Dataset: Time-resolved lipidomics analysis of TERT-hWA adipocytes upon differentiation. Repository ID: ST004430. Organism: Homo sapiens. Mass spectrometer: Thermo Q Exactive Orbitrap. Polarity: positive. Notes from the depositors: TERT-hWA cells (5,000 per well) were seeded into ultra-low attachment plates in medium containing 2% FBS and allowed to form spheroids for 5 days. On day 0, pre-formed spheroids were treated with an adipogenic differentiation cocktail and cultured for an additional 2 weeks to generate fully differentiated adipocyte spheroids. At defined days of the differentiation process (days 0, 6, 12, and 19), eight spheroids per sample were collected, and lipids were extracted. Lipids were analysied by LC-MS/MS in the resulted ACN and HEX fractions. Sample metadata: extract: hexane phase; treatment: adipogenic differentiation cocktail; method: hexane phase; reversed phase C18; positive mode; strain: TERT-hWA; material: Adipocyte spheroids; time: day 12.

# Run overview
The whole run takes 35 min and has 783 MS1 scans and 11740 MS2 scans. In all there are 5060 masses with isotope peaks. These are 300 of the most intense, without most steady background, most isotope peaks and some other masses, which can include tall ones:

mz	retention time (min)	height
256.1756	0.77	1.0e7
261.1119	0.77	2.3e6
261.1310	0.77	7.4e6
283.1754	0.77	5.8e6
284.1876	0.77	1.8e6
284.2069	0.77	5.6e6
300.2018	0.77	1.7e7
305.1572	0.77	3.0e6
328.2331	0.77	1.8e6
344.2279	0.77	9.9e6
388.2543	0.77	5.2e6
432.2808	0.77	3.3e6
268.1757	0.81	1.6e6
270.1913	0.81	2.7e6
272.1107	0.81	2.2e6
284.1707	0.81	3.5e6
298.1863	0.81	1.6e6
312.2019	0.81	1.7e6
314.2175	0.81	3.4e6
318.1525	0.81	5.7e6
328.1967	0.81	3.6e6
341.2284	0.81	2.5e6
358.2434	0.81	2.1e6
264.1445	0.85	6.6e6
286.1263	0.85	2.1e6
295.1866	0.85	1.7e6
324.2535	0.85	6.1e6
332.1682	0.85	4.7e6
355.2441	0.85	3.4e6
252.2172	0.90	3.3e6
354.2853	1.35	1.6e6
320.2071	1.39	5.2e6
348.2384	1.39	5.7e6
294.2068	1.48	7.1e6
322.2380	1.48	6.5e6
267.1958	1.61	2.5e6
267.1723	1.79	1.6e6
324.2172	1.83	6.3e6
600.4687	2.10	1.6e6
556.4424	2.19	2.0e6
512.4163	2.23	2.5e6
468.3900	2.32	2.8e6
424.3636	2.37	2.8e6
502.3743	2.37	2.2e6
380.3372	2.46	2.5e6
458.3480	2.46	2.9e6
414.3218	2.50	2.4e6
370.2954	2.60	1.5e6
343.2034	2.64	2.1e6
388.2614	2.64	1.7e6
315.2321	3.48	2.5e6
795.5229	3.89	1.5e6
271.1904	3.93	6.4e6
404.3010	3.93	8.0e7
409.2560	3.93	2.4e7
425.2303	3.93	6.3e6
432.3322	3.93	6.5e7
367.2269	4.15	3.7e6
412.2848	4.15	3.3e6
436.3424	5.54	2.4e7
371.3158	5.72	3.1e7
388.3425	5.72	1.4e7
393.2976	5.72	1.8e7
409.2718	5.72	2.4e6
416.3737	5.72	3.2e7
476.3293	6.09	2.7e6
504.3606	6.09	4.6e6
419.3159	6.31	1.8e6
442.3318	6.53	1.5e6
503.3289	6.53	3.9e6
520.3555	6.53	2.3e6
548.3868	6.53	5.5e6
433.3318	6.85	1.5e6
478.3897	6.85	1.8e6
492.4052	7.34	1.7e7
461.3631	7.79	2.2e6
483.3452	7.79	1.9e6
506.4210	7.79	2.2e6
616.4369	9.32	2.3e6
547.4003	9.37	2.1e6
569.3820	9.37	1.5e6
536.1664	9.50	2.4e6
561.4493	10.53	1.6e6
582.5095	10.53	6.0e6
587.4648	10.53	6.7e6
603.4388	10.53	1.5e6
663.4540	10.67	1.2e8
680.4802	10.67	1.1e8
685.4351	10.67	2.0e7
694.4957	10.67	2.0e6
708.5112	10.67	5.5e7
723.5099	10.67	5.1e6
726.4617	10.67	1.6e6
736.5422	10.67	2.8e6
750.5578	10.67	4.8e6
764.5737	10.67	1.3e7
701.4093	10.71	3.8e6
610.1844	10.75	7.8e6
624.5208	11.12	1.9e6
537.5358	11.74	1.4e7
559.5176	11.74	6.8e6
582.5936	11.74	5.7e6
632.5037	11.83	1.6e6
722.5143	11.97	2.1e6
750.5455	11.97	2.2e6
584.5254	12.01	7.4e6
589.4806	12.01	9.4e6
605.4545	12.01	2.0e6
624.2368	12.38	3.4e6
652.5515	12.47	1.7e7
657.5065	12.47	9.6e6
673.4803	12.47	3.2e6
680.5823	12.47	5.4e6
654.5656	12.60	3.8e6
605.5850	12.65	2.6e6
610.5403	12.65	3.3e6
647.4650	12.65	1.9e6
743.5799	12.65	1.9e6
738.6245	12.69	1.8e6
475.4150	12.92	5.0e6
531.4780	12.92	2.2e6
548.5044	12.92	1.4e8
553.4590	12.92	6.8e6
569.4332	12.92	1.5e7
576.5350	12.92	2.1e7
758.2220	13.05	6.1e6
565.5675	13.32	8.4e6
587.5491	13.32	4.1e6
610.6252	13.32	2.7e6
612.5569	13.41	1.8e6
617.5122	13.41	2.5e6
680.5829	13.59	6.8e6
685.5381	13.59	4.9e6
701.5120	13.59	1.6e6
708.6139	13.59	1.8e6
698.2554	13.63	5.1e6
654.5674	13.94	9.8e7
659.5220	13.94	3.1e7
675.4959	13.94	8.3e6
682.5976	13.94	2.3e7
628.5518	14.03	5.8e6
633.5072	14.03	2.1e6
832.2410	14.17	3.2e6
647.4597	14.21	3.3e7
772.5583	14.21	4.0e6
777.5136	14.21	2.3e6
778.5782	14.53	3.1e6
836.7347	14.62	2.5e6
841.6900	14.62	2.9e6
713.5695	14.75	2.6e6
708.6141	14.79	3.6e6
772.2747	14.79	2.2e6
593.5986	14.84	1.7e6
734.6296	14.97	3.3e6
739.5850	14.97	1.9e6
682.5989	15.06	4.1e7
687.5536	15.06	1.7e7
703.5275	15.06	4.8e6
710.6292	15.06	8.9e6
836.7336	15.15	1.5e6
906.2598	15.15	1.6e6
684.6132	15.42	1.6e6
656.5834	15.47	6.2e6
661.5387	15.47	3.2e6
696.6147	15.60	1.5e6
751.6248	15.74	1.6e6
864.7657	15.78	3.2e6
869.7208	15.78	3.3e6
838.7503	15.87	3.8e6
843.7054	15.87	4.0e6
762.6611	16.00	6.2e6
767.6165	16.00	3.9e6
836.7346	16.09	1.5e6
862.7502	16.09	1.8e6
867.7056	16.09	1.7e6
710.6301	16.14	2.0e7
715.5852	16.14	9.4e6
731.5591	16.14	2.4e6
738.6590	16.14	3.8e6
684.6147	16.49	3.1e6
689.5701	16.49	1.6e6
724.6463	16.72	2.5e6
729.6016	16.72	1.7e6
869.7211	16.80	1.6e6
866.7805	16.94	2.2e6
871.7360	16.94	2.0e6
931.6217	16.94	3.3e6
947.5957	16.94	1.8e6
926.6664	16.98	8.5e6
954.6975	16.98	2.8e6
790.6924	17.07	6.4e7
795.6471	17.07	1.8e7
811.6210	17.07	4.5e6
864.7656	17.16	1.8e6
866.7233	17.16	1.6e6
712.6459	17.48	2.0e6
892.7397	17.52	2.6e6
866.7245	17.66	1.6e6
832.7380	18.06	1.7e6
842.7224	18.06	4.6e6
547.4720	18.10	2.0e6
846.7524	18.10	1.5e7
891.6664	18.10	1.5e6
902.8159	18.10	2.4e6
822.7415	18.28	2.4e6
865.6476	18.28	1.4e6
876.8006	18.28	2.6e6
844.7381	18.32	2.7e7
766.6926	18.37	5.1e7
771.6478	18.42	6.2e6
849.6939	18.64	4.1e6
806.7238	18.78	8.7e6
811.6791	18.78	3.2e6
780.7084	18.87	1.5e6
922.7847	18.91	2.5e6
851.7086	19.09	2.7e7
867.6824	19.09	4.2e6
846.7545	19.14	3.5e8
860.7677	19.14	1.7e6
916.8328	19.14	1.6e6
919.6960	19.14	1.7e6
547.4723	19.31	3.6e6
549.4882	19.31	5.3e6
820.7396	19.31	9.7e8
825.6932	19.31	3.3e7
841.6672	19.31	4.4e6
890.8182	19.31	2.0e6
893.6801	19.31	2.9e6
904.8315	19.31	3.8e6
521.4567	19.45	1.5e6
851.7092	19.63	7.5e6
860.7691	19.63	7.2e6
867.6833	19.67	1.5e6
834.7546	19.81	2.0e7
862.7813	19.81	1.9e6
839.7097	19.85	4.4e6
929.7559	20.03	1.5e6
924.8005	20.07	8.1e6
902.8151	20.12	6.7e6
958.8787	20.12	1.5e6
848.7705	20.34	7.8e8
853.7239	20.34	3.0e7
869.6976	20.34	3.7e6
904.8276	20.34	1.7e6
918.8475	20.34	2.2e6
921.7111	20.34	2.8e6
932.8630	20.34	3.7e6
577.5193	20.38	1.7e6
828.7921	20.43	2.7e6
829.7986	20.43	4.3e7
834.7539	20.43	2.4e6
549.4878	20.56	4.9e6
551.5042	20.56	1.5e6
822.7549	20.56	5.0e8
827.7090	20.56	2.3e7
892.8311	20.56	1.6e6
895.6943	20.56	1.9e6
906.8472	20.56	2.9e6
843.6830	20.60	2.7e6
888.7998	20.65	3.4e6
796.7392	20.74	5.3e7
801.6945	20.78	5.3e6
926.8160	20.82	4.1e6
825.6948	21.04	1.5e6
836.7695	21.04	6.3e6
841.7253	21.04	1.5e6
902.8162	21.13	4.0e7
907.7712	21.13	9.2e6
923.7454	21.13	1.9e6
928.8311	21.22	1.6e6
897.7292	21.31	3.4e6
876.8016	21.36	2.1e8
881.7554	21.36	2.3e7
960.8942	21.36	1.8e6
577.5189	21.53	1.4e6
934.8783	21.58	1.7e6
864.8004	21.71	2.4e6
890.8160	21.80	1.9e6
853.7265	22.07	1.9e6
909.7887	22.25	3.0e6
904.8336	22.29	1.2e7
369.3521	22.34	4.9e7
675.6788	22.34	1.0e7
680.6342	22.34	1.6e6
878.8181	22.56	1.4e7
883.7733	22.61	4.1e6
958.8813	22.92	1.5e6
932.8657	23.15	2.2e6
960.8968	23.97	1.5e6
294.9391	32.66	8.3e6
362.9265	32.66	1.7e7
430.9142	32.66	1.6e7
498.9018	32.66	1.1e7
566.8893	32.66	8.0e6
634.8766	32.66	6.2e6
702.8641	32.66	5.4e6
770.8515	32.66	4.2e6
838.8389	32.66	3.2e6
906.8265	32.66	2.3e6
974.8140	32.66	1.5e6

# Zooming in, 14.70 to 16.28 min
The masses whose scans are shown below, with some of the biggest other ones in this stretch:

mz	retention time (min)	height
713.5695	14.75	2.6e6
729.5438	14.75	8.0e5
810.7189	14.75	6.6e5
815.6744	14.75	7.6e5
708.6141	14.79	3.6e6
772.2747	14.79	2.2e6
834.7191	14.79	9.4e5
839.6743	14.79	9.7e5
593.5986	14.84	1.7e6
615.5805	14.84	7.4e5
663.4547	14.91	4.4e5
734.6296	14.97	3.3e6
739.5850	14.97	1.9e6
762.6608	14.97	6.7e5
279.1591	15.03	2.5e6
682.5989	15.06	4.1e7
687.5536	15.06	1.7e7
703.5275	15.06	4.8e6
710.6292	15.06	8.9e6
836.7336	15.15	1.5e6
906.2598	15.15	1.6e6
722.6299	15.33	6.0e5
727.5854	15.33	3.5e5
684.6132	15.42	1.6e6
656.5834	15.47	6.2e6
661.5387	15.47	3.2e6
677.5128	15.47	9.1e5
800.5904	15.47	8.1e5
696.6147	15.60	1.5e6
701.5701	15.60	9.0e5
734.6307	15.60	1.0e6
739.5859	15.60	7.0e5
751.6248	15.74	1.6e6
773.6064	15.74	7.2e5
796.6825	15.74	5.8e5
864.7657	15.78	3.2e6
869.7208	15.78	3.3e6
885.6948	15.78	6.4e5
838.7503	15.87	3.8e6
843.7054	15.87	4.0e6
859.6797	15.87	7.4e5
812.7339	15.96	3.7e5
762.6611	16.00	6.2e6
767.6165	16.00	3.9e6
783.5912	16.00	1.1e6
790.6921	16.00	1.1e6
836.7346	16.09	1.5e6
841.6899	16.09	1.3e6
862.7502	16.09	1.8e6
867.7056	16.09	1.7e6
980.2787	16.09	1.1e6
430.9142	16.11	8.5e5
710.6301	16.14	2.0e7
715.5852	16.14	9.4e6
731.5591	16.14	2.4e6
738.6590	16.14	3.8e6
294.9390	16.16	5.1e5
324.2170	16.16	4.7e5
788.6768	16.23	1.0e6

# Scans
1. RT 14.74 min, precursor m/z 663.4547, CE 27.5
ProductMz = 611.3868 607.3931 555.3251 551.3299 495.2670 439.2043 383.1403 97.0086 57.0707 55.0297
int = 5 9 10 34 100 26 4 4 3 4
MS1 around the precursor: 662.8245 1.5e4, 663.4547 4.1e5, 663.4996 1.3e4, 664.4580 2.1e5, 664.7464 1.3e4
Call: C42H63O4P, seen as [M+H]+. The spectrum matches Tris(2,4-di-tert-butylphenyl)phosphate, CC(C)(C)c1ccc(OP(=O)(Oc2ccc(C(C)(C)C)cc2C(C)(C)C)Oc2ccc(C(C)(C)C)cc2C(C)(C)C)c(C(C)(C)C)c1 (MSI level 2). Belongs to Organic phosphoric acids and derivatives.
Peaks:
- 439.2043: C26H32O4P+
- 495.2670: C30H40O4P+
- 551.3299: C34H48O4P+
- 607.3931: C38H56O4P+

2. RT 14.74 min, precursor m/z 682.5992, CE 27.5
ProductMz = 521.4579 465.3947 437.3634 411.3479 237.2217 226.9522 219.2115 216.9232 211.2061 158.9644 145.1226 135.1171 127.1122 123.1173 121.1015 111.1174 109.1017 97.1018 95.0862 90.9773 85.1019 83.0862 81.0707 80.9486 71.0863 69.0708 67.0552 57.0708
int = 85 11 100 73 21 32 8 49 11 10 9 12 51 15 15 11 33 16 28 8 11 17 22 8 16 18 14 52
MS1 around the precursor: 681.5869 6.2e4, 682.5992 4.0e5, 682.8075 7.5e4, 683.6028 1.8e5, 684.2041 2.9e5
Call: Lipid: TG 38:1 (C41H76O6, [M+NH4]+). Sum composition; the individual chains are not resolved.
Peaks:
- 57.0708: C4H9+
- 67.0552: C5H7+
- 69.0708: C5H9+
- 71.0863: C5H11+
- 81.0707: C6H9+
- 83.0862: C6H11+
- 85.1019: C6H13+
- 95.0862: C7H11+
- 97.1018: C7H13+
- 109.1017: C8H13+
- 111.1174: C8H15+
- 121.1015: C9H13+
- 123.1173: C9H15+
- 127.1122: C8H15O+
- 135.1171: C10H15+
- 145.1226: C8H17O2+
- 211.2061: C14H27O+
- 219.2115: C16H27+
- 237.2217: C16H29O+
- 411.3479: C25H47O4+
- 437.3634: C27H49O4+
- 465.3947: C29H53O4+
- 521.4579: C33H61O4+

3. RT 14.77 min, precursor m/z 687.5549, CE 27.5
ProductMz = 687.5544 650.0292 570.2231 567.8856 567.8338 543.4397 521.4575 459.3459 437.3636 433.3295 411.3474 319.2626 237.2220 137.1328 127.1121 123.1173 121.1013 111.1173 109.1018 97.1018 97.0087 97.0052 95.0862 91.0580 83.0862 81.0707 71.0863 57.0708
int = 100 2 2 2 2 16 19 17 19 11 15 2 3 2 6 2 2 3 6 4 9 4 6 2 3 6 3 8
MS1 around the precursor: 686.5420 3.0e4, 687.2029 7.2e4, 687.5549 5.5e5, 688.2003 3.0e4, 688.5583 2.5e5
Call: Appears at about the same time as scan 2, and the two masses fit one molecule, C41H76O6, as [M+NH4]+ there and [M+Na]+ here. That would make the ion C41H76NaO6+.
Peaks:
- 57.0708: C4H9+
- 71.0863: C5H11+
- 81.0707: C6H9+
- 83.0862: C6H11+
- 95.0862: C7H11+
- 97.1018: C7H13+
- 109.1018: C8H13+
- 111.1173: C8H15+
- 121.1013: C9H13+
- 123.1173: C9H15+
- 127.1121: C8H15O+
- 137.1328: C10H17+
- 237.2220: C16H29O+
- 319.2626: C19H36NaO2+
- 433.3295: C25H46NaO4+
- 459.3459: C27H48NaO4+
- 543.4397: C33H60NaO4+
- 687.5544: C41H76NaO6+ (precursor)

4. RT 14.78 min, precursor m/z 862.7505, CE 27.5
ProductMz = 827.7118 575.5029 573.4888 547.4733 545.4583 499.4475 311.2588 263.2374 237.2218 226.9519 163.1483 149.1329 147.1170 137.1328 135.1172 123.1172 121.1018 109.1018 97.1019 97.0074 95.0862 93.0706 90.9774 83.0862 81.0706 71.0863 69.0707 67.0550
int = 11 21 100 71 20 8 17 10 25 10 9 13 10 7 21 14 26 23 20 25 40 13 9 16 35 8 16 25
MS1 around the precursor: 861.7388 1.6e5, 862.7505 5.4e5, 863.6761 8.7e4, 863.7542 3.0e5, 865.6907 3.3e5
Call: Best ion formula, uncertain: C53H100NO7+.
Peaks:
- 67.0550: C5H7+
- 69.0707: C5H9+
- 71.0863: C5H11+
- 81.0706: C6H9+
- 83.0862: C6H11+
- 93.0706: C7H9+
- 95.0862: C7H11+
- 97.1019: C7H13+
- 109.1018: C8H13+
- 121.1018: C9H13+
- 123.1172: C9H15+
- 135.1172: C10H15+
- 137.1328: C10H17+
- 147.1170: C11H15+
- 149.1329: C11H17+
- 163.1483: C12H19+
- 237.2218: C16H29O+
- 263.2374: C18H31O+
- 311.2588: C19H35O3+
- 545.4583: C35H61O4+
- 547.4733: C35H63O4+
- 573.4888: C37H65O4+

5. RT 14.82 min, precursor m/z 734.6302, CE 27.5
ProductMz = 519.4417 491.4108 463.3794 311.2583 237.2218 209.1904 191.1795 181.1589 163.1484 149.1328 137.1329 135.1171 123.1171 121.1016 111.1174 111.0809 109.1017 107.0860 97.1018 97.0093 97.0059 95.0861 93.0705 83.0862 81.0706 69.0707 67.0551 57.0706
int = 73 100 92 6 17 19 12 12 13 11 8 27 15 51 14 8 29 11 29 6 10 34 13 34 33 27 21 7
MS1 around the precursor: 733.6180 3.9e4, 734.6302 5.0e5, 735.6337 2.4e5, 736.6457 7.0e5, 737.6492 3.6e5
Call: [M+NH4]+ of TG 42:3, C45H80O6 (rule-based lipid annotation). Sum composition; the individual chains are not resolved.
Peaks:
- 57.0706: C4H9+
- 67.0551: C5H7+
- 69.0707: C5H9+
- 81.0706: C6H9+
- 83.0862: C6H11+
- 93.0705: C7H9+
- 95.0861: C7H11+
- 97.1018: C7H13+
- 107.0860: C8H11+
- 109.1017: C8H13+
- 111.0809: C7H11O+
- 111.1174: C8H15+
- 121.1016: C9H13+
- 123.1171: C9H15+
- 135.1171: C10H15+
- 137.1329: C10H17+
- 149.1328: C11H17+
- 163.1484: C12H19+
- 181.1589: C12H21O+
- 191.1795: C14H23+
- 209.1904: C14H25O+
- 237.2218: C16H29O+
- 311.2583: C19H35O3+
- 463.3794: C29H51O4+
- 491.4108: C31H55O4+
- 519.4417: C33H59O4+

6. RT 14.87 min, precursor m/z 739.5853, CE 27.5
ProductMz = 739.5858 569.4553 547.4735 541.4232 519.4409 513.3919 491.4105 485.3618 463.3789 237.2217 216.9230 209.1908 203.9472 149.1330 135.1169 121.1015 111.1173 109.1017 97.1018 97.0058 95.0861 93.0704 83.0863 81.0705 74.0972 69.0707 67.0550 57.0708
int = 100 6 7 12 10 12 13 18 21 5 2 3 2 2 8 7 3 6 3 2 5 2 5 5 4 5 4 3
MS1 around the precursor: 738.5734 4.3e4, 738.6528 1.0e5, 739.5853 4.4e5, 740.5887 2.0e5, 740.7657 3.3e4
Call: Elutes with scan 5, and together they fit one molecule, C45H80O6, as [M+NH4]+ there and [M+Na]+ here. So this ion is probably C45H80NaO6+.
Peaks:
- 57.0708: C4H9+
- 67.0550: C5H7+
- 69.0707: C5H9+
- 81.0705: C6H9+
- 83.0863: C6H11+
- 93.0704: C7H9+
- 95.0861: C7H11+
- 97.1018: C7H13+
- 109.1017: C8H13+
- 111.1173: C8H15+
- 121.1015: C9H13+
- 135.1169: C10H15+
- 149.1330: C11H17+
- 209.1908: C14H25O+
- 237.2217: C16H29O+
- 485.3618: C29H50NaO4+
- 513.3919: C31H54NaO4+
- 541.4232: C33H58NaO4+
- 569.4553: C35H62NaO4+
- 739.5858: C45H80NaO6+ (precursor)

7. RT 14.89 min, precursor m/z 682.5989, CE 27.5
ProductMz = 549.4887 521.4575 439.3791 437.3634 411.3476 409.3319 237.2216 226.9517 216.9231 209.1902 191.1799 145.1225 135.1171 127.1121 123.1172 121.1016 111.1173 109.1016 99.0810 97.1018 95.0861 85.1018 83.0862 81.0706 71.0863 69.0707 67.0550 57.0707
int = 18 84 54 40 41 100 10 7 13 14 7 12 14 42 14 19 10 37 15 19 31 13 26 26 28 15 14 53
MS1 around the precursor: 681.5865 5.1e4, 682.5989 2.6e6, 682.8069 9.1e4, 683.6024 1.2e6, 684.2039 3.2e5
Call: Lipid: TG 38:1 (C41H76O6, [M+NH4]+). Only the total of carbons and double bonds is known.
Peaks:
- 57.0707: C4H9+
- 67.0550: C5H7+
- 69.0707: C5H9+
- 71.0863: C5H11+
- 81.0706: C6H9+
- 83.0862: C6H11+
- 85.1018: C6H13+
- 95.0861: C7H11+
- 97.1018: C7H13+
- 99.0810: C6H11O+
- 109.1016: C8H13+
- 111.1173: C8H15+
- 121.1016: C9H13+
- 123.1172: C9H15+
- 127.1121: C8H15O+
- 135.1171: C10H15+
- 145.1225: C8H17O2+
- 191.1799: C14H23+
- 209.1902: C14H25O+
- 237.2216: C16H29O+
- 409.3319: C25H45O4+
- 411.3476: C25H47O4+
- 437.3634: C27H49O4+
- 439.3791: C27H51O4+
- 521.4575: C33H61O4+
- 549.4887: C35H65O4+

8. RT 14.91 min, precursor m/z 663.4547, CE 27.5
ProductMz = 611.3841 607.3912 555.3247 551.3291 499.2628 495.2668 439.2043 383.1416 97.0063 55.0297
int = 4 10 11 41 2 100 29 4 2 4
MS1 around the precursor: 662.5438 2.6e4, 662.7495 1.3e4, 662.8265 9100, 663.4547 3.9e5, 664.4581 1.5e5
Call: Level 2: Tris(2,4-di-tert-butylphenyl)phosphate | C42H63O4P | [M+H]+ | c1cc(C(C)(C)C)cc(C(C)(C)C)c1OP(=O)(Oc1ccc(C(C)(C)C)cc1C(C)(C)C)Oc1ccc(C(C)(C)C)cc1C(C)(C)C Isomers are not excluded. Compound class: Organic acids and derivatives > Organic phosphoric acids and derivatives.
Peaks:
- 383.1416: C22H24O4P+
- 439.2043: C26H32O4P+
- 495.2668: C30H40O4P+
- 551.3291: C34H48O4P+
- 607.3912: C38H56O4P+

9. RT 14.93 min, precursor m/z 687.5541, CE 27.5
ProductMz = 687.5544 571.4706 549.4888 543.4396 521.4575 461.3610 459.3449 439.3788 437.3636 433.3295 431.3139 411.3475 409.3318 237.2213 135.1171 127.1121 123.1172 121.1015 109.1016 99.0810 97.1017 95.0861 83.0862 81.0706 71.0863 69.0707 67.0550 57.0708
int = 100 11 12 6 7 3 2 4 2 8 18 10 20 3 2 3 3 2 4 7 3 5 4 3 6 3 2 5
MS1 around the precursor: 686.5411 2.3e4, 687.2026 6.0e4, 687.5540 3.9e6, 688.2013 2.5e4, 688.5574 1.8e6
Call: Comes out with scan 2, and the two masses fit one molecule, C41H76O6, as [M+NH4]+ there and [M+Na]+ here. So this ion is probably C41H76NaO6+.
Peaks:
- 57.0708: C4H9+
- 67.0550: C5H7+
- 69.0707: C5H9+
- 71.0863: C5H11+
- 81.0706: C6H9+
- 83.0862: C6H11+
- 95.0861: C7H11+
- 97.1017: C7H13+
- 99.0810: C6H11O+
- 109.1016: C8H13+
- 121.1015: C9H13+
- 123.1172: C9H15+
- 127.1121: C8H15O+
- 135.1171: C10H15+
- 431.3139: C25H44NaO4+
- 433.3295: C25H46NaO4+
- 459.3449: C27H48NaO4+
- 461.3610: C27H50NaO4+
- 543.4396: C33H60NaO4+
- 571.4706: C35H64NaO4+
- 687.5544: C41H76NaO6+ (precursor)

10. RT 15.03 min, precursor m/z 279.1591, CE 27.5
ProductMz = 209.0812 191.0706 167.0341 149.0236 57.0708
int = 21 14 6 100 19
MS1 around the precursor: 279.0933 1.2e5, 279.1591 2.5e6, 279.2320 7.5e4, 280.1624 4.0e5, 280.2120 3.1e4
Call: Likely formula C16H22O4 ([M+H]+, ion C16H23O4+). (p = 0.96). Likely class: Benzene and substituted derivatives.
Structure candidates for C16H22O4 [M+H]+, most likely first:
- 0.06 2-O-pentan-2-yl 1-O-propyl benzene-1,2-dicarboxylate, CCCOC(=O)c1ccccc1C(=O)OC(C)CCC
- 0.04 Dibutyl phthalate, CCCCOC(=O)c1ccccc1C(=O)OCCCC
- 0.03 Diisobutyl phthalate, CC(C)COC(=O)c1ccccc1C(=O)OCC(C)C
- 0.87 not listed
Peaks:
- 57.0708: C4H9+
- 149.0236: C8H5O3+
- 167.0341: C8H7O4+
- 191.0706: C11H11O3+
- 209.0812: C11H13O4+

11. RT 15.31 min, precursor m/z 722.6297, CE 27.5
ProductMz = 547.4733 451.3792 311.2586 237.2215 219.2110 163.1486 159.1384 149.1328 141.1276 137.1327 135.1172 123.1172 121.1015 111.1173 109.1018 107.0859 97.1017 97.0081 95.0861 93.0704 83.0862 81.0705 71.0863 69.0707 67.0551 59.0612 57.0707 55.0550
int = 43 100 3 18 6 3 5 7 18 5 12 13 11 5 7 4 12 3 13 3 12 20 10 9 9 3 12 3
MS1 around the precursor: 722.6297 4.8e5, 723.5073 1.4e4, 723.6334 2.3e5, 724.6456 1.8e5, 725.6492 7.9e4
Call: [M+NH4]+ of TG 41:2, C44H80O6 (rule-based lipid annotation).
Peaks:
- 57.0707: C4H9+
- 67.0551: C5H7+
- 69.0707: C5H9+
- 71.0863: C5H11+
- 81.0705: C6H9+
- 83.0862: C6H11+
- 95.0861: C7H11+
- 97.1017: C7H13+
- 109.1018: C8H13+
- 111.1173: C8H15+
- 121.1015: C9H13+
- 123.1172: C9H15+
- 135.1172: C10H15+
- 137.1327: C10H17+
- 141.1276: C9H17O+
- 149.1328: C11H17+
- 159.1384: C9H19O2+
- 219.2110: C16H27+
- 237.2215: C16H29O+
- 451.3792: C28H51O4+
- 547.4733: C35H63O4+

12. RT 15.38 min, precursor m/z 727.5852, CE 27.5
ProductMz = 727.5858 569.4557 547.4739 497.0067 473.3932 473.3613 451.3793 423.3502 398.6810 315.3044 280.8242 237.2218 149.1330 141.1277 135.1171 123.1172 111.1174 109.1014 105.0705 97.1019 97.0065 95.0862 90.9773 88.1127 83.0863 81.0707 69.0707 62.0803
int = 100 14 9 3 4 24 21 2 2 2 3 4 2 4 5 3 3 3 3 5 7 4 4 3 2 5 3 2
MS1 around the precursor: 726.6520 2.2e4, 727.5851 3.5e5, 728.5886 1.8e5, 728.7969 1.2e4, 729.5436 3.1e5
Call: Elutes with scan 11, and the two masses fit one molecule, C44H80O6, as [M+NH4]+ there and [M+Na]+ here. So this ion is probably C44H80NaO6+.
Peaks:
- 69.0707: C5H9+
- 81.0707: C6H9+
- 83.0863: C6H11+
- 95.0862: C7H11+
- 97.1019: C7H13+
- 105.0705: C8H9+
- 109.1014: C8H13+
- 111.1174: C8H15+
- 123.1172: C9H15+
- 135.1171: C10H15+
- 141.1277: C9H17O+
- 149.1330: C11H17+
- 237.2218: C16H29O+
- 423.3502: C26H47O4+
- 473.3613: C28H50NaO4+
- 569.4557: C35H62NaO4+
- 727.5858: C44H80NaO6+ (precursor)

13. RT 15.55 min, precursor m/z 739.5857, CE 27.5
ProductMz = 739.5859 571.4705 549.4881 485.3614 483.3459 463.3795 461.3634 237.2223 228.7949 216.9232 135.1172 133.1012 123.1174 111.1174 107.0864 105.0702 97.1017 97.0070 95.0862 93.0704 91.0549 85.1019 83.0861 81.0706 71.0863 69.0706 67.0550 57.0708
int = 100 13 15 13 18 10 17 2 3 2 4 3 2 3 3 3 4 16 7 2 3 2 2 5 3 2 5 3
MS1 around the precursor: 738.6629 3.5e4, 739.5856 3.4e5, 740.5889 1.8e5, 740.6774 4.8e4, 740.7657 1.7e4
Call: Best ion formula, uncertain: C45H80NaO6+.
Peaks:
- 57.0708: C4H9+
- 67.0550: C5H7+
- 69.0706: C5H9+
- 71.0863: C5H11+
- 81.0706: C6H9+
- 83.0861: C6H11+
- 85.1019: C6H13+
- 91.0549: C7H7+
- 93.0704: C7H9+
- 95.0862: C7H11+
- 97.1017: C7H13+
- 105.0702: C8H9+
- 107.0864: C8H11+
- 111.1174: C8H15+
- 123.1174: C9H15+
- 133.1012: C10H13+
- 135.1172: C10H15+
- 237.2223: C16H29O+
- 483.3459: C29H48NaO4+
- 485.3614: C29H50NaO4+
- 571.4705: C35H64NaO4+
- 739.5859: C45H80NaO6+ (precursor)

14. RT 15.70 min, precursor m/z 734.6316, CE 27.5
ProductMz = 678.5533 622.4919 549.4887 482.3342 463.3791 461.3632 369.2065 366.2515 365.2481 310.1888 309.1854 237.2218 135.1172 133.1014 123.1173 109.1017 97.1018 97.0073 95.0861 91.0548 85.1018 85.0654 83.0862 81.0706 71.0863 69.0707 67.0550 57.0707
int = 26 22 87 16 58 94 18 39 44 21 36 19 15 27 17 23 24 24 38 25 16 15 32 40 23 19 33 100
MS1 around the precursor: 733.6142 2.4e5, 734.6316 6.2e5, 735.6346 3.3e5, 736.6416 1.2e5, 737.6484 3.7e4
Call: Lipid: TG 42:3 (C45H80O6, [M+NH4]+).
Peaks:
- 57.0707: C4H9+
- 67.0550: C5H7+
- 69.0707: C5H9+
- 71.0863: C5H11+
- 81.0706: C6H9+
- 83.0862: C6H11+
- 85.0654: C5H9O+
- 85.1018: C6H13+
- 91.0548: C7H7+
- 95.0861: C7H11+
- 97.1018: C7H13+
- 109.1017: C8H13+
- 123.1173: C9H15+
- 133.1014: C10H13+
- 135.1172: C10H15+
- 237.2218: C16H29O+
- 309.1854: C21H25O2+
- 365.2481: C25H33O2+
- 461.3632: C29H49O4+
- 463.3791: C29H51O4+
- 549.4887: C35H65O4+

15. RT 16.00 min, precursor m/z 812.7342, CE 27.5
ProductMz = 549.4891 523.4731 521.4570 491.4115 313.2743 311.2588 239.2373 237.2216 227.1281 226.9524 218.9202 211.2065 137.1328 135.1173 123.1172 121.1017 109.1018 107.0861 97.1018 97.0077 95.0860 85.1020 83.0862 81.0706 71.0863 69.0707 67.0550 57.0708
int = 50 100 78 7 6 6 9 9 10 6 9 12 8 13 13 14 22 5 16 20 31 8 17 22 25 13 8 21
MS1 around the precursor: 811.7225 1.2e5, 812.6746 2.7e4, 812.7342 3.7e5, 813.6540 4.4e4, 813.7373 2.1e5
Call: Best ion formula, uncertain: C49H98NO7+.
Peaks:
- 57.0708: C4H9+
- 67.0550: C5H7+
- 69.0707: C5H9+
- 71.0863: C5H11+
- 81.0706: C6H9+
- 83.0862: C6H11+
- 85.1020: C6H13+
- 95.0860: C7H11+
- 97.1018: C7H13+
- 107.0861: C8H11+
- 109.1018: C8H13+
- 121.1017: C9H13+
- 123.1172: C9H15+
- 135.1173: C10H15+
- 137.1328: C10H17+
- 211.2065: C14H27O+
- 227.1281: C12H19O4+
- 237.2216: C16H29O+
- 239.2373: C16H31O+
- 311.2588: C19H35O3+
- 313.2743: C19H37O3+
- 523.4731: C33H63O4+

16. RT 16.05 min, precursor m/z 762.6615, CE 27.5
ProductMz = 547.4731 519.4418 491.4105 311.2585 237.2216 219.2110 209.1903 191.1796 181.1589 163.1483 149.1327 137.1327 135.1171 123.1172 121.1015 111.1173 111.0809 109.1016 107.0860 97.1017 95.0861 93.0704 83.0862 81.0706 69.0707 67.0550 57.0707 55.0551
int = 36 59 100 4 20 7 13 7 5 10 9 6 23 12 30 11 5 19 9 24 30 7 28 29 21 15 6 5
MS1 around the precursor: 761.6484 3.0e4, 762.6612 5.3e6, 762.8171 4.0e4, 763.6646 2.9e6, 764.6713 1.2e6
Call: triacylglycerol; TG 44:3; C47H84O6; [M+NH4]+.
Peaks:
- 55.0551: C4H7+
- 57.0707: C4H9+
- 67.0550: C5H7+
- 69.0707: C5H9+
- 81.0706: C6H9+
- 83.0862: C6H11+
- 93.0704: C7H9+
- 95.0861: C7H11+
- 97.1017: C7H13+
- 107.0860: C8H11+
- 109.1016: C8H13+
- 111.0809: C7H11O+
- 111.1173: C8H15+
- 121.1015: C9H13+
- 123.1172: C9H15+
- 135.1171: C10H15+
- 137.1327: C10H17+
- 149.1327: C11H17+
- 163.1483: C12H19+
- 181.1589: C12H21O+
- 191.1796: C14H23+
- 209.1903: C14H25O+
- 219.2110: C16H27+
- 237.2216: C16H29O+
- 311.2585: C19H35O3+
- 491.4105: C31H55O4+
- 519.4418: C33H59O4+
- 547.4731: C35H63O4+

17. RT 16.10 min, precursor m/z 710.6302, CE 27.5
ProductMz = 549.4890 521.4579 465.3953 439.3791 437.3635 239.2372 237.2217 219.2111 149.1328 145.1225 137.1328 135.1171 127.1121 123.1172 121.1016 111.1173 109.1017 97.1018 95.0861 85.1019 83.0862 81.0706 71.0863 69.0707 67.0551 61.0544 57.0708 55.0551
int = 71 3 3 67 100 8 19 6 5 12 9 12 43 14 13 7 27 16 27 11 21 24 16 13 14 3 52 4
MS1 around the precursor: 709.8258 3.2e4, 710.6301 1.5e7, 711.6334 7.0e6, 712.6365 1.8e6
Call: triacylglycerol; TG 40:1; C43H80O6; [M+NH4]+.
Peaks:
- 57.0708: C4H9+
- 67.0551: C5H7+
- 69.0707: C5H9+
- 71.0863: C5H11+
- 81.0706: C6H9+
- 83.0862: C6H11+
- 85.1019: C6H13+
- 95.0861: C7H11+
- 97.1018: C7H13+
- 109.1017: C8H13+
- 111.1173: C8H15+
- 121.1016: C9H13+
- 123.1172: C9H15+
- 127.1121: C8H15O+
- 135.1171: C10H15+
- 137.1328: C10H17+
- 145.1225: C8H17O2+
- 149.1328: C11H17+
- 219.2111: C16H27+
- 237.2217: C16H29O+
- 239.2372: C16H31O+
- 437.3635: C27H49O4+
- 439.3791: C27H51O4+
- 549.4890: C35H65O4+

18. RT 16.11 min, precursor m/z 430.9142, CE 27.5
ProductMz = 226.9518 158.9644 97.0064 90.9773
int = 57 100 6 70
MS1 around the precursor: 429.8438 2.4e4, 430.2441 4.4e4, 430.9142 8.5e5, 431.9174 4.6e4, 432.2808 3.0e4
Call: Likely salt cluster ion. (p = 0.84)

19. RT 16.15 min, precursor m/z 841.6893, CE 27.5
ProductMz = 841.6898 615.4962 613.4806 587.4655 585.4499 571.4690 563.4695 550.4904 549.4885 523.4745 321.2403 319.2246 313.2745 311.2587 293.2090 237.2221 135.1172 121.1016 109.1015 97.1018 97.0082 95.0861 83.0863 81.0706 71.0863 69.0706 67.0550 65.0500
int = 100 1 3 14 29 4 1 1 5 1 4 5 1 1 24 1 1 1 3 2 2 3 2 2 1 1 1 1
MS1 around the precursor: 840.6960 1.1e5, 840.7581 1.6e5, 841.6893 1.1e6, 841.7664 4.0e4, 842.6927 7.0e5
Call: Best ion formula, uncertain: C51H94NaO7+.
Peaks:
- 67.0550: C5H7+
- 69.0706: C5H9+
- 71.0863: C5H11+
- 81.0706: C6H9+
- 83.0863: C6H11+
- 95.0861: C7H11+
- 97.1018: C7H13+
- 109.1015: C8H13+
- 237.2221: C16H29O+
- 293.2090: C16H30NaO3+
- 311.2587: C19H35O3+
- 319.2246: C18H32NaO3+
- 321.2403: C18H34NaO3+
- 523.4745: C33H63O4+
- 585.4499: C35H62NaO5+
- 587.4655: C35H64NaO5+
- 613.4806: C37H66NaO5+
- 841.6898: C51H94NaO7+ (precursor)

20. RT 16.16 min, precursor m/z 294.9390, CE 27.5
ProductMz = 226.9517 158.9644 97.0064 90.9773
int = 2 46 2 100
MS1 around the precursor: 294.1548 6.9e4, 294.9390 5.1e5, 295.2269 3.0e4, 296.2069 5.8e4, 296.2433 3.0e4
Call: Likely salt cluster ion. (p = 0.80)

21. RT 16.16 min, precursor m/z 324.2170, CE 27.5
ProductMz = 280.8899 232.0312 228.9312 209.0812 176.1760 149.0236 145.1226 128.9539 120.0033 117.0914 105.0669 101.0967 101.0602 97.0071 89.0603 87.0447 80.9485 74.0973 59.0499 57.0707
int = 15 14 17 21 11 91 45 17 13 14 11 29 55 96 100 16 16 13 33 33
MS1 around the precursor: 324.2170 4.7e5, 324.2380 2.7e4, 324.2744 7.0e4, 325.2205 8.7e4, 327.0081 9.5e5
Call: [M+NH4]+ of C18H26O4; a weak lead is Dipentyl phthalate, CCCCCOC(=O)c1ccccc1C(=O)OCCCCC or something close to it. (p = 0.56).
Peaks:
- 57.0707: C4H9+
- 59.0499: C3H7O+
- 87.0447: C4H7O2+
- 101.0602: C5H9O2+
- 101.0967: C6H13O+
- 117.0914: C6H13O2+
- 145.1226: C8H17O2+
- 149.0236: C8H5O3+
- 209.0812: C11H13O4+

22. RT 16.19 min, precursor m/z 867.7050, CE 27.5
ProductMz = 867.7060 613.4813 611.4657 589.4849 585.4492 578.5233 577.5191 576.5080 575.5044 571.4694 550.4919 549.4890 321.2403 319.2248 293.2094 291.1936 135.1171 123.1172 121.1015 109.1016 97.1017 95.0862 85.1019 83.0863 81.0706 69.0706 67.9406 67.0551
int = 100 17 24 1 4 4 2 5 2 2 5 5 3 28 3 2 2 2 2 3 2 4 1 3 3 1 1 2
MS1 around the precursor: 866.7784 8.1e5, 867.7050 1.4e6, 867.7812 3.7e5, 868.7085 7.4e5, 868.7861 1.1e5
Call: Best ion formula, uncertain: C53H96NaO7+.
Peaks:
- 67.0551: C5H7+
- 69.0706: C5H9+
- 81.0706: C6H9+
- 83.0863: C6H11+
- 95.0862: C7H11+
- 97.1017: C7H13+
- 109.1016: C8H13+
- 121.1015: C9H13+
- 123.1172: C9H15+
- 135.1171: C10H15+
- 291.1936: C16H28NaO3+
- 293.2094: C16H30NaO3+
- 319.2248: C18H32NaO3+
- 321.2403: C18H34NaO3+
- 577.5191: C35H70NaO4+
- 585.4492: C35H62NaO5+
- 611.4657: C37H64NaO5+
- 613.4813: C37H66NaO5+
- 867.7060: C53H96NaO7+ (precursor)

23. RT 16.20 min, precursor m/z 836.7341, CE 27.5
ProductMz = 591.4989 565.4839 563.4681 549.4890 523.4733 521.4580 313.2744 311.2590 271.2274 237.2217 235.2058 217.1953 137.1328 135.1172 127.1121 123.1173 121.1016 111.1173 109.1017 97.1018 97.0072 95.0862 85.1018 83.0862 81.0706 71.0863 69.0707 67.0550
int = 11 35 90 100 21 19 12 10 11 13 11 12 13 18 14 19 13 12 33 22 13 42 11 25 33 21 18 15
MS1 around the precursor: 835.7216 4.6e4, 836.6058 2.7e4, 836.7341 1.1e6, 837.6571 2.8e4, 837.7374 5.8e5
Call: Best ion formula, uncertain: C51H98NO7+.
Peaks:
- 67.0550: C5H7+
- 69.0707: C5H9+
- 71.0863: C5H11+
- 81.0706: C6H9+
- 83.0862: C6H11+
- 85.1018: C6H13+
- 95.0862: C7H11+
- 97.1018: C7H13+
- 109.1017: C8H13+
- 111.1173: C8H15+
- 121.1016: C9H13+
- 123.1173: C9H15+
- 127.1121: C8H15O+
- 135.1172: C10H15+
- 137.1328: C10H17+
- 217.1953: C16H25+
- 235.2058: C16H27O+
- 237.2217: C16H29O+
- 271.2274: C16H31O3+
- 311.2590: C19H35O3+
- 313.2744: C19H37O3+
- 521.4580: C33H61O4+
- 523.4733: C33H63O4+
- 549.4890: C35H65O4+
- 563.4681: C35H63O5+
- 565.4839: C35H65O5+
- 591.4989: C37H67O5+

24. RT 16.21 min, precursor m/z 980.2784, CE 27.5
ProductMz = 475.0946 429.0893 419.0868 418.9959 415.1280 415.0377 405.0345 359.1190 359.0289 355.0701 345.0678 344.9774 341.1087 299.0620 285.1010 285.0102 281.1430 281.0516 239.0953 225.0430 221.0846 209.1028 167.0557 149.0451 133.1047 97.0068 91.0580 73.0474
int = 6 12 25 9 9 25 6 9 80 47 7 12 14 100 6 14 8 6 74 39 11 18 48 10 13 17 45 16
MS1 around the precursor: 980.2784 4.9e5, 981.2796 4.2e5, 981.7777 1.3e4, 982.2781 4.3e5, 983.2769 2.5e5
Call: Likely siloxane background ion. (p = 0.95)

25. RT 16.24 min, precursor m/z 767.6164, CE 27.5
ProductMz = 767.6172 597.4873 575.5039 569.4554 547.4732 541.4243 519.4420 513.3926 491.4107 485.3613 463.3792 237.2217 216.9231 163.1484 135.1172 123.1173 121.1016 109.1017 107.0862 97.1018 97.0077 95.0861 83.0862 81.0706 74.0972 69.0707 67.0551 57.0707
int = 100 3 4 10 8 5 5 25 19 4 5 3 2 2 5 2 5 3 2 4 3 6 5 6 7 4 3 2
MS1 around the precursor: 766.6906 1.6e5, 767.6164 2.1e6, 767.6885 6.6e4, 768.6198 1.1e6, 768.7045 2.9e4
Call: Comes out with scan 16, and the two masses fit one molecule, C47H84O6, as [M+NH4]+ there and [M+Na]+ here. The ion is then C47H84NaO6+.
Peaks:
- 57.0707: C4H9+
- 67.0551: C5H7+
- 69.0707: C5H9+
- 81.0706: C6H9+
- 83.0862: C6H11+
- 95.0861: C7H11+
- 97.1018: C7H13+
- 107.0862: C8H11+
- 109.1017: C8H13+
- 121.1016: C9H13+
- 123.1173: C9H15+
- 135.1172: C10H15+
- 163.1484: C12H19+
- 237.2217: C16H29O+
- 485.3613: C29H50NaO4+
- 513.3926: C31H54NaO4+
- 541.4243: C33H58NaO4+
- 569.4554: C35H62NaO4+
- 597.4873: C37H66NaO4+
- 767.6172: C47H84NaO6+ (precursor)

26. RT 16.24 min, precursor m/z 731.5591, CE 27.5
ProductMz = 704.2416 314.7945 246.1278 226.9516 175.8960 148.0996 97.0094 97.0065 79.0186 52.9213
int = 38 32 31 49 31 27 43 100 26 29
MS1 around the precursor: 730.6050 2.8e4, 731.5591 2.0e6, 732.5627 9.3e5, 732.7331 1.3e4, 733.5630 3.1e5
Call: Appears at about the same time as scan 17, and the two masses fit one molecule, C43H80O6, as [M+NH4]+ there and [M+K]+ here. That would make the ion C43H80KO6+.

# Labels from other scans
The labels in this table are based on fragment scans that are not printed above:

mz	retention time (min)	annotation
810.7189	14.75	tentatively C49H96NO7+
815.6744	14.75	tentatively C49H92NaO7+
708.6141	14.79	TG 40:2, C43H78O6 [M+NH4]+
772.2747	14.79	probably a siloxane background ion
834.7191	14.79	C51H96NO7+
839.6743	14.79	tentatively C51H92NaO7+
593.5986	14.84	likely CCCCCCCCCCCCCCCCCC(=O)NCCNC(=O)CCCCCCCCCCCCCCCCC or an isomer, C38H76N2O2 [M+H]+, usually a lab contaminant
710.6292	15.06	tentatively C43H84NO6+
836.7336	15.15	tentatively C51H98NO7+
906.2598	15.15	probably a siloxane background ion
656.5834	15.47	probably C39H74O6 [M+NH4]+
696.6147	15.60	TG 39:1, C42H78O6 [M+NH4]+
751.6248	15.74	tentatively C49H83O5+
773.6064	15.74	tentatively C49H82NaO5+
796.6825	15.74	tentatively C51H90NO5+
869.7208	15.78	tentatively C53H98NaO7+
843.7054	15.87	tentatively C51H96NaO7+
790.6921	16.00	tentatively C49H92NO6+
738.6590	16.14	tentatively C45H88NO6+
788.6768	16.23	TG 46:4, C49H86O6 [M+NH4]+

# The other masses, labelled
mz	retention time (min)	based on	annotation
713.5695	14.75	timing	probably [M+Na]+ of the molecule that gives 708.6141 (TG 40:2)
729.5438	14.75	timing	probably [M+K]+ of the molecule that gives 708.6141 (TG 40:2)
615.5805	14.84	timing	probably [M+Na]+ of the molecule that gives 593.5986 (C38H76N2O2), usually a lab contaminant
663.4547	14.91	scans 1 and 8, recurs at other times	putatively Tris(2,4-di-tert-butylphenyl)phosphate, C42H63O4P [M+H]+, usually a lab contaminant (perhaps background, or a peak's tail)
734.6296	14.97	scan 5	TG 42:3, C45H80O6 [M+NH4]+
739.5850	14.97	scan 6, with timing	probably [M+Na]+ of the molecule that gives 734.6296 (TG 42:3)
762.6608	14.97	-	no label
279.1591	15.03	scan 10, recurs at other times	probably C16H22O4 [M+H]+ (perhaps background, or a peak's tail)
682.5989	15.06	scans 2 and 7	TG 38:1, C41H76O6 [M+NH4]+
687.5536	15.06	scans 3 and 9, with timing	probably [M+Na]+ of the molecule that gives 682.5989 (TG 38:1)
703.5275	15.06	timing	probably [M+K]+ of the molecule that gives 682.5989 (TG 38:1)
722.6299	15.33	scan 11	TG 41:2, C44H80O6 [M+NH4]+
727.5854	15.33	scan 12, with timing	probably [M+Na]+ of the molecule that gives 722.6299 (TG 41:2)
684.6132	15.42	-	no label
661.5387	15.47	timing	probably [M+Na]+ of the molecule that gives 656.5834 (C39H74O6)
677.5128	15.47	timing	probably [M+K]+ of the molecule that gives 656.5834 (C39H74O6)
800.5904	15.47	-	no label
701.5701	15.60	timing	probably [M+Na]+ of the molecule that gives 696.6147 (TG 39:1)
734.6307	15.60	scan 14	TG 42:3, C45H80O6 [M+NH4]+
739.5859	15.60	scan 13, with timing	probably [M+Na]+ of the molecule that gives 734.6307 (TG 42:3)
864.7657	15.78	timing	probably [M+NH4]+ of the molecule that gives 869.7208 (tentatively C53H98O7)
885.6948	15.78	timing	probably [M+K]+ of the molecule that gives 869.7208 (tentatively C53H98O7)
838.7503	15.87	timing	probably [M+NH4]+ of the molecule that gives 843.7054 (tentatively C51H96O7)
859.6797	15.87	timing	probably [M+K]+ of the molecule that gives 843.7054 (tentatively C51H96O7)
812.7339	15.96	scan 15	tentatively C49H98NO7+
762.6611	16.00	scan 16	TG 44:3, C47H84O6 [M+NH4]+
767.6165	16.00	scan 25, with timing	probably [M+Na]+ of the molecule that gives 762.6611 (TG 44:3)
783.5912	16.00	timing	probably [M+K]+ of the molecule that gives 762.6611 (TG 44:3)
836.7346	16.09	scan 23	tentatively C51H98NO7+
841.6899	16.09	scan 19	tentatively C51H94NaO7+
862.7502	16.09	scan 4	tentatively C53H100NO7+
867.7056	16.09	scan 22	tentatively C53H96NaO7+
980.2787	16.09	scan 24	probably a siloxane background ion
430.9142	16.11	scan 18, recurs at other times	probably a salt cluster ion (perhaps background, or a peak's tail)
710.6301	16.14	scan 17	TG 40:1, C43H80O6 [M+NH4]+
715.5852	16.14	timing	probably [M+Na]+ of the molecule that gives 710.6301 (TG 40:1)
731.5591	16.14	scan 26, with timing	probably [M+K]+ of the molecule that gives 710.6301 (TG 40:1)
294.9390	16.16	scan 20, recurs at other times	probably a salt cluster ion (perhaps background, or a peak's tail)
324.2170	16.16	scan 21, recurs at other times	tentatively Dipentyl phthalate or an isomer, C18H26O4 [M+NH4]+, usually a lab contaminant (perhaps background, or a peak's tail)

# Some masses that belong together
- At 14.79 min, 3 masses probably come from one molecule, TG 40:2 (C43H78O6): 708.6141 [M+NH4]+, 713.5695 [M+Na]+ and 729.5438 [M+K]+.
- At 14.84 min, 2 masses probably come from one molecule, likely CCCCCCCCCCCCCCCCCC(=O)NCCNC(=O)CCCCCCCCCCCCCCCCC or an isomer (C38H76N2O2), usually a lab contaminant: 593.5986 [M+H]+ and 615.5805 [M+Na]+.
- At 14.97 min, 2 masses probably come from one molecule, TG 42:3 (C45H80O6): 734.6296 [M+NH4]+ and 739.5850 [M+Na]+.
- At 15.06 min, 3 masses probably come from one molecule, TG 38:1 (C41H76O6): 682.5989 [M+NH4]+, 687.5536 [M+Na]+ and 703.5275 [M+K]+.
- At 15.33 min, 2 masses probably come from one molecule, TG 41:2 (C44H80O6): 722.6299 [M+NH4]+ and 727.5854 [M+Na]+.
- At 15.47 min, 3 masses probably come from one molecule, C39H74O6: 656.5834 [M+NH4]+, 661.5387 [M+Na]+ and 677.5128 [M+K]+.
- At 15.60 min, 2 masses probably come from one molecule, TG 42:3 (C45H80O6): 734.6307 [M+NH4]+ and 739.5859 [M+Na]+.
- At 15.60 min, 2 masses probably come from one molecule, TG 39:1 (C42H78O6): 696.6147 [M+NH4]+ and 701.5701 [M+Na]+.
- At 15.78 min, 3 masses probably come from one molecule, C53H98O7: 869.7208 [M+Na]+, 864.7657 [M+NH4]+ and 885.6948 [M+K]+.
- At 15.87 min, 3 masses probably come from one molecule, C51H96O7: 843.7054 [M+Na]+, 838.7503 [M+NH4]+ and 859.6797 [M+K]+.
- At 16.00 min, 3 masses probably come from one molecule, TG 44:3 (C47H84O6): 762.6611 [M+NH4]+, 767.6165 [M+Na]+ and 783.5912 [M+K]+.
- At 16.14 min, 3 masses probably come from one molecule, TG 40:1 (C43H80O6): 710.6301 [M+NH4]+, 715.5852 [M+Na]+ and 731.5591 [M+K]+.